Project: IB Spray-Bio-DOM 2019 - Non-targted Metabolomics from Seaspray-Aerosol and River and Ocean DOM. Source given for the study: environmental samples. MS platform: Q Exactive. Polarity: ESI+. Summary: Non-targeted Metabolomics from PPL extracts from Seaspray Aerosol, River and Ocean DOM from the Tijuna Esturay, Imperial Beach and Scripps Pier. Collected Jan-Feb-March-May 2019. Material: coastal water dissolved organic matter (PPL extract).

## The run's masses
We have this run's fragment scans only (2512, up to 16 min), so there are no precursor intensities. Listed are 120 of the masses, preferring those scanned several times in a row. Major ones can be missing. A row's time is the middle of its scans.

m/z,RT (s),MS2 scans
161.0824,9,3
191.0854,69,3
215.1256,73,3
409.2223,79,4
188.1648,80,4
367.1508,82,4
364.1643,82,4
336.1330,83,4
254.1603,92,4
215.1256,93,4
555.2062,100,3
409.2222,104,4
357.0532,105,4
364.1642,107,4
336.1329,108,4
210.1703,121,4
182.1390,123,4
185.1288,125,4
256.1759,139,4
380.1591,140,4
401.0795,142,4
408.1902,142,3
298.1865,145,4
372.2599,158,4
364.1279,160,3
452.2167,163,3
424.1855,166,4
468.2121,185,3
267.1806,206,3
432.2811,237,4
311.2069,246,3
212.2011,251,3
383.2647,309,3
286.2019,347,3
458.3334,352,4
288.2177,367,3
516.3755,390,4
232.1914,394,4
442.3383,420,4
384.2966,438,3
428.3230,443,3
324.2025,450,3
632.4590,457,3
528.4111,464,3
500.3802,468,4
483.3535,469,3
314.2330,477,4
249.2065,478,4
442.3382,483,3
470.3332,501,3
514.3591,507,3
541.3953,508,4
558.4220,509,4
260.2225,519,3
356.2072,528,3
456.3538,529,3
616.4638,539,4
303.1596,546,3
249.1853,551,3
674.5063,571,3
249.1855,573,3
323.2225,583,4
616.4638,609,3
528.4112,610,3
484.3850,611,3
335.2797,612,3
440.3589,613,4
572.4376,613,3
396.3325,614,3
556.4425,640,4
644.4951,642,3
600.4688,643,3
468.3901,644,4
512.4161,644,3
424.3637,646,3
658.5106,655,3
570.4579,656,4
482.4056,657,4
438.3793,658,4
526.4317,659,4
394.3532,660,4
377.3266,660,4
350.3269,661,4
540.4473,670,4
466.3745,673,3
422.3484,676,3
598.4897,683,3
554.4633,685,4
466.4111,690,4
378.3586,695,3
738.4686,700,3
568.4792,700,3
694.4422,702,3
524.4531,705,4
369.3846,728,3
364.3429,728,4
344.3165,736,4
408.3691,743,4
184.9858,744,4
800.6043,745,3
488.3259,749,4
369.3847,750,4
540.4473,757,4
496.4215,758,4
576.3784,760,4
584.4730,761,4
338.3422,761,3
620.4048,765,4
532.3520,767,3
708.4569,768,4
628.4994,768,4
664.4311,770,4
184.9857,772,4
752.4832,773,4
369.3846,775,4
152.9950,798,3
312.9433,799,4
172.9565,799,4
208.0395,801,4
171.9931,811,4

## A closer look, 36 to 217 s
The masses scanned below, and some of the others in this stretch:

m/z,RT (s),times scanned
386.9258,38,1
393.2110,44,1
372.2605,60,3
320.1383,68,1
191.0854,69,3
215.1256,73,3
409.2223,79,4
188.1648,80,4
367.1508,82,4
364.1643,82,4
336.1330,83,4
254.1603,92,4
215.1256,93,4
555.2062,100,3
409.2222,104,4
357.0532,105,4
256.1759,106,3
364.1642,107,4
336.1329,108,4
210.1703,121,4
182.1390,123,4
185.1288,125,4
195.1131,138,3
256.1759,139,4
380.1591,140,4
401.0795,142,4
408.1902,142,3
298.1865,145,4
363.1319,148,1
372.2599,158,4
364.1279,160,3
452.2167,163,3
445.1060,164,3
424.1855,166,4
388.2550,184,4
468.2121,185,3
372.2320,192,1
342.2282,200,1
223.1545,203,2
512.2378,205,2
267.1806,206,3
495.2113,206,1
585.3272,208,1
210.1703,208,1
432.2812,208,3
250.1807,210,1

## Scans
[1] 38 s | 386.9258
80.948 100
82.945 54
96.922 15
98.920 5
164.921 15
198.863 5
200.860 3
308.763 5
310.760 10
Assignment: Likely inorganic or metal-containing ion.

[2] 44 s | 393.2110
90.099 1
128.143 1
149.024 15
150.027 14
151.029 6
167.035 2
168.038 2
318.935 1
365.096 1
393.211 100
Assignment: Best ion formula, uncertain: C16H34NaO9+. Another ion of the same compound would help confirm this.

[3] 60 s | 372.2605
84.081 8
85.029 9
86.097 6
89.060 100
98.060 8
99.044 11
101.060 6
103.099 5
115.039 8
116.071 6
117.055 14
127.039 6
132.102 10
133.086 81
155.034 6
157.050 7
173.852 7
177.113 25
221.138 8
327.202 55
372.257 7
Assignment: Losses from the precursor: C2H7N to 327.202. Fragments: 327.202 C14H31O8+, 177.113 C8H17O4+, 117.055 C5H9O3+, 89.060 C4H9O2+. C16H38NO8+; most likely C16H34O8 as [M+NH4]+. No structure assigned.

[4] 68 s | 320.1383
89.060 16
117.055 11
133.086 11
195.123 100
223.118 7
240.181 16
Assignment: Losses from the precursor: SO3 to 240.181. By mass alone: 117.055 C5H9O3+, 89.060 C4H9O2+. Possible markers: 89.060 (polyethylene glycol unit).

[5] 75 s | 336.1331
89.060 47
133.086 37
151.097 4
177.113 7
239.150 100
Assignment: Fragments: 239.150 C10H23O6+, 177.113 C8H17O4+, 151.097 C6H15O4+, 89.060 C4H9O2+. [M+NH4]+ of C10H22O9S; best candidate, uncertain: O=S(=O)(O)OCCOCCOCCOCCOCCO.
Possible structures for C10H22O9S [M+NH4]+ (probability):
- O=S(=O)(O)OCCOCCOCCOCCOCCO (0.69)
- other (0.31)

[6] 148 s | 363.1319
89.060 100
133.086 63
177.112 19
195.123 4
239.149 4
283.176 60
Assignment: Losses from the precursor: SO3 to 283.176. Best ion formula, uncertain: C12H27O10S+. Another ion of the same compound would help confirm this.

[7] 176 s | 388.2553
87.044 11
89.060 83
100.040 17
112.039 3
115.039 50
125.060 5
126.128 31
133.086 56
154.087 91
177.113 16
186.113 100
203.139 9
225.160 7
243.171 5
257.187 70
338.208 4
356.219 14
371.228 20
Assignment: Losses from the precursor: NH3 to 371.228. By mass alone: 154.087 C8H12NO2+, 126.128 C8H16N+, 115.039 C5H7O3+, 100.040 C4H6NO2+, 89.060 C4H9O2+. Possible markers: 89.060 (polyethylene glycol unit).

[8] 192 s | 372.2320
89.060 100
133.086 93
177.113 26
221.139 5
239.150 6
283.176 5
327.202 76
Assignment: [M+H]+ of C16H34O9, probably Octaethylene glycol, OCCOCCOCCOCCOCCOCCOCCOCCO. Likely class: Organooxygen compounds. What was isolated is the M+1 isotope of that ion.

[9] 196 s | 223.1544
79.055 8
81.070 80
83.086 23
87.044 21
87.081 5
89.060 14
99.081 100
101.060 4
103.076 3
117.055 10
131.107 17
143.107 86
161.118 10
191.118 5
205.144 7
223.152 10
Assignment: C10H23O5+; most likely C10H22O5 as [M+H]+. No structure assigned.

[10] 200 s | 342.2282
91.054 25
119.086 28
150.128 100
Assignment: Fragment formulas: 150.128 C10H16N+, 119.086 C9H11+, 91.054 C7H7+. Best ion formula, uncertain: C18H32NO5+.

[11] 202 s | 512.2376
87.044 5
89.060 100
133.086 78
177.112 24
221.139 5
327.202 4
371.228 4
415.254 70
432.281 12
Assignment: Losses from the precursor: SO3 to 432.281. Assigned product ions: 415.254 C18H39O10+, 221.139 C10H21O5+, 177.112 C8H17O4+, 89.060 C4H9O2+, 87.044 C4H7O2+. [M+NH4]+ of C18H38O13S, probably O=S(=O)(O)OCCOCCOCCOCCOCCOCCOCCOCCOCCO. Likely class: Organic sulfuric acids and derivatives.
Possible structures for C18H38O13S [M+NH4]+ (probability):
- O=S(=O)(O)OCCOCCOCCOCCOCCOCCOCCOCCOCCO (0.72)
- other (0.28)

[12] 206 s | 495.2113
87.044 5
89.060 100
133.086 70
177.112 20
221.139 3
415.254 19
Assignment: Comes out with scan 11, and the two masses fit one molecule, C18H38O13S, as [M+NH4]+ there and [M+H]+ here. Losses from the precursor: SO3 to 415.254. Fragment formulas: 415.254 C18H39O10+, 177.112 C8H17O4+, 89.060 C4H9O2+, 87.044 C4H7O2+. [M+H]+ of C18H38O13S; best candidate, uncertain: O=S(=O)(O)OCCOCCOCCOCCOCCOCCOCCOCCOCCO. Likely class: Organic sulfuric acids and derivatives.
Possible structures for C18H38O13S [M+H]+ (probability):
- O=S(=O)(O)OCCOCCOCCOCCOCCOCCOCCOCCOCCO (0.52)
- other (0.48)

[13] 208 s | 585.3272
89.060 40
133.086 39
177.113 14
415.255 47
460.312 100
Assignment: By mass alone: 89.060 C4H9O2+. Possible markers: 89.060 (polyethylene glycol unit).

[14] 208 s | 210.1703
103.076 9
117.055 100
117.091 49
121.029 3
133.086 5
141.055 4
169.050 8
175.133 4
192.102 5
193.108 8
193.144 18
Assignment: Losses from the precursor: NH3 to 193.144. Assigned ions: 193.144 C9H21O4+, 117.091 C6H13O2+. C9H24NO4+; most likely C9H20O4 as [M+NH4]+. No structure assigned. Much of the strong signal is not assigned to this ion.

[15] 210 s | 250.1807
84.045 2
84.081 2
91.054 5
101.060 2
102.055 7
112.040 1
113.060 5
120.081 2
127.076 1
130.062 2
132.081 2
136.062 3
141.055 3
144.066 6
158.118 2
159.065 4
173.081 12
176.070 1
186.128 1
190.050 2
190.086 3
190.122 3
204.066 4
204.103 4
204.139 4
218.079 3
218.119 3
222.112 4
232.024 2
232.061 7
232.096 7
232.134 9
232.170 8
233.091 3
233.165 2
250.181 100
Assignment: Losses from the precursor: H2O to 232.170, C2H6O to 204.139. Best ion formula, uncertain: C15H24NO2+.

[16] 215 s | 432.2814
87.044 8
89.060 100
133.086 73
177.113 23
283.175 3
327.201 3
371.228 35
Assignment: Fragment formulas: 371.228 C16H35O9+, 177.113 C8H17O4+, 89.060 C4H9O2+. [M+NH4]+ of C18H38O10, probably Nonaethylene glycol, OCCOCCOCCOCCOCCOCCOCCOCCOCCO.
Possible structures for C18H38O10 [M+NH4]+ (probability):
- Nonaethylene glycol, OCCOCCOCCOCCOCCOCCOCCOCCOCCO (0.71)
- other (0.29)

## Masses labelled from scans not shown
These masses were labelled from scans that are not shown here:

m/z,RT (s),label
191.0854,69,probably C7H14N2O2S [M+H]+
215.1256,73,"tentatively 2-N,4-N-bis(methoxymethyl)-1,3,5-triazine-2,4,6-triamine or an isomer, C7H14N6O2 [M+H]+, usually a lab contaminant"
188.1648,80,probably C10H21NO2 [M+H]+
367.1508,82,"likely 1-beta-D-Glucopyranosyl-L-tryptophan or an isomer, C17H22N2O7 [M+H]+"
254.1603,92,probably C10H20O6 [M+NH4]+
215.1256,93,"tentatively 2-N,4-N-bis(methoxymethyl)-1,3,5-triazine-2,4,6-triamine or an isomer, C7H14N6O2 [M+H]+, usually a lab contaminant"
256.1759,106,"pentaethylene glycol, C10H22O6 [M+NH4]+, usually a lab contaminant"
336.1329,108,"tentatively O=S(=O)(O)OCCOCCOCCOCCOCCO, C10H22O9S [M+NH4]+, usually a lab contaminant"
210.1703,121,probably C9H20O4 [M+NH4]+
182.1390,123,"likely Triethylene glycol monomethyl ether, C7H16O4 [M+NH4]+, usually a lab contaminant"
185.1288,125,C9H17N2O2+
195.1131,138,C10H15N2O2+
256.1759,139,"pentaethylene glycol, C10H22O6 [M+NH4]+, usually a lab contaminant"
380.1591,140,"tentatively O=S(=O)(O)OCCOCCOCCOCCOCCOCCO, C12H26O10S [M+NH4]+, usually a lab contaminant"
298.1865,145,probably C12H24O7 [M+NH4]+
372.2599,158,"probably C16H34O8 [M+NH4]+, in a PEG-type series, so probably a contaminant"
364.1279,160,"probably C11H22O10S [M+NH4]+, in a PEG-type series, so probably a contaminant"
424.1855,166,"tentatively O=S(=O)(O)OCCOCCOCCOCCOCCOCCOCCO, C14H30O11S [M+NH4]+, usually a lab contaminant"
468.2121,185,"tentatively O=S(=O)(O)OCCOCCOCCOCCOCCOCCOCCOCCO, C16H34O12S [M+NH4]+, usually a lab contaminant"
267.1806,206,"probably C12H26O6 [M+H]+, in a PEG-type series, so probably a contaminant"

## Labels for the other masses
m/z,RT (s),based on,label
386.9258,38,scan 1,probably an inorganic or metal-containing ion
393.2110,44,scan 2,tentatively C16H34NaO9+
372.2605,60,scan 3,probably C16H34O8 [M+NH4]+
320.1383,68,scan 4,unknown
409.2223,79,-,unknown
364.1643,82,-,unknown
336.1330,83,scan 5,"tentatively O=S(=O)(O)OCCOCCOCCOCCOCCO, C10H22O9S [M+NH4]+, usually a lab contaminant"
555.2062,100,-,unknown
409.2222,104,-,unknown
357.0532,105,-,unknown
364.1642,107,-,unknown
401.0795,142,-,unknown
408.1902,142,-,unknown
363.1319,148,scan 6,"tentatively C12H27O10S+, in a PEG-type series, so probably a contaminant"
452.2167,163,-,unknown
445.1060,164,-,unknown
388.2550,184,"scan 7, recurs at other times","unknown (perhaps background, or a peak's tail)"
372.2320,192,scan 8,perhaps an isotope peak of C16H35O9+
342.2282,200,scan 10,tentatively C18H32NO5+
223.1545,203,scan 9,"probably C10H22O5 [M+H]+, in a PEG-type series, so probably a contaminant"
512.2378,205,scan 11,"likely O=S(=O)(O)OCCOCCOCCOCCOCCOCCOCCOCCOCCO, C18H38O13S [M+NH4]+, usually a lab contaminant"
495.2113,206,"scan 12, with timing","probably [M+H]+ of the molecule that gives 512.2378 (likely O=S(=O)(O)OCCOCCOCCOCCOCCOCCOCCOCCOCCO), usually a lab contaminant"
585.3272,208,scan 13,unknown
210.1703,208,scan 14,probably C9H20O4 [M+NH4]+ (the spectrum may be mixed)
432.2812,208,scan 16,"likely Nonaethylene glycol, C18H38O10 [M+NH4]+, usually a lab contaminant"
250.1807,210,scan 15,tentatively C15H24NO2+

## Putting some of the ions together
- At 205 s, 2 masses probably come from one molecule, likely O=S(=O)(O)OCCOCCOCCOCCOCCOCCOCCOCCOCCO (C18H38O13S), usually a lab contaminant: 512.2378 [M+NH4]+ and 495.2113 [M+H]+.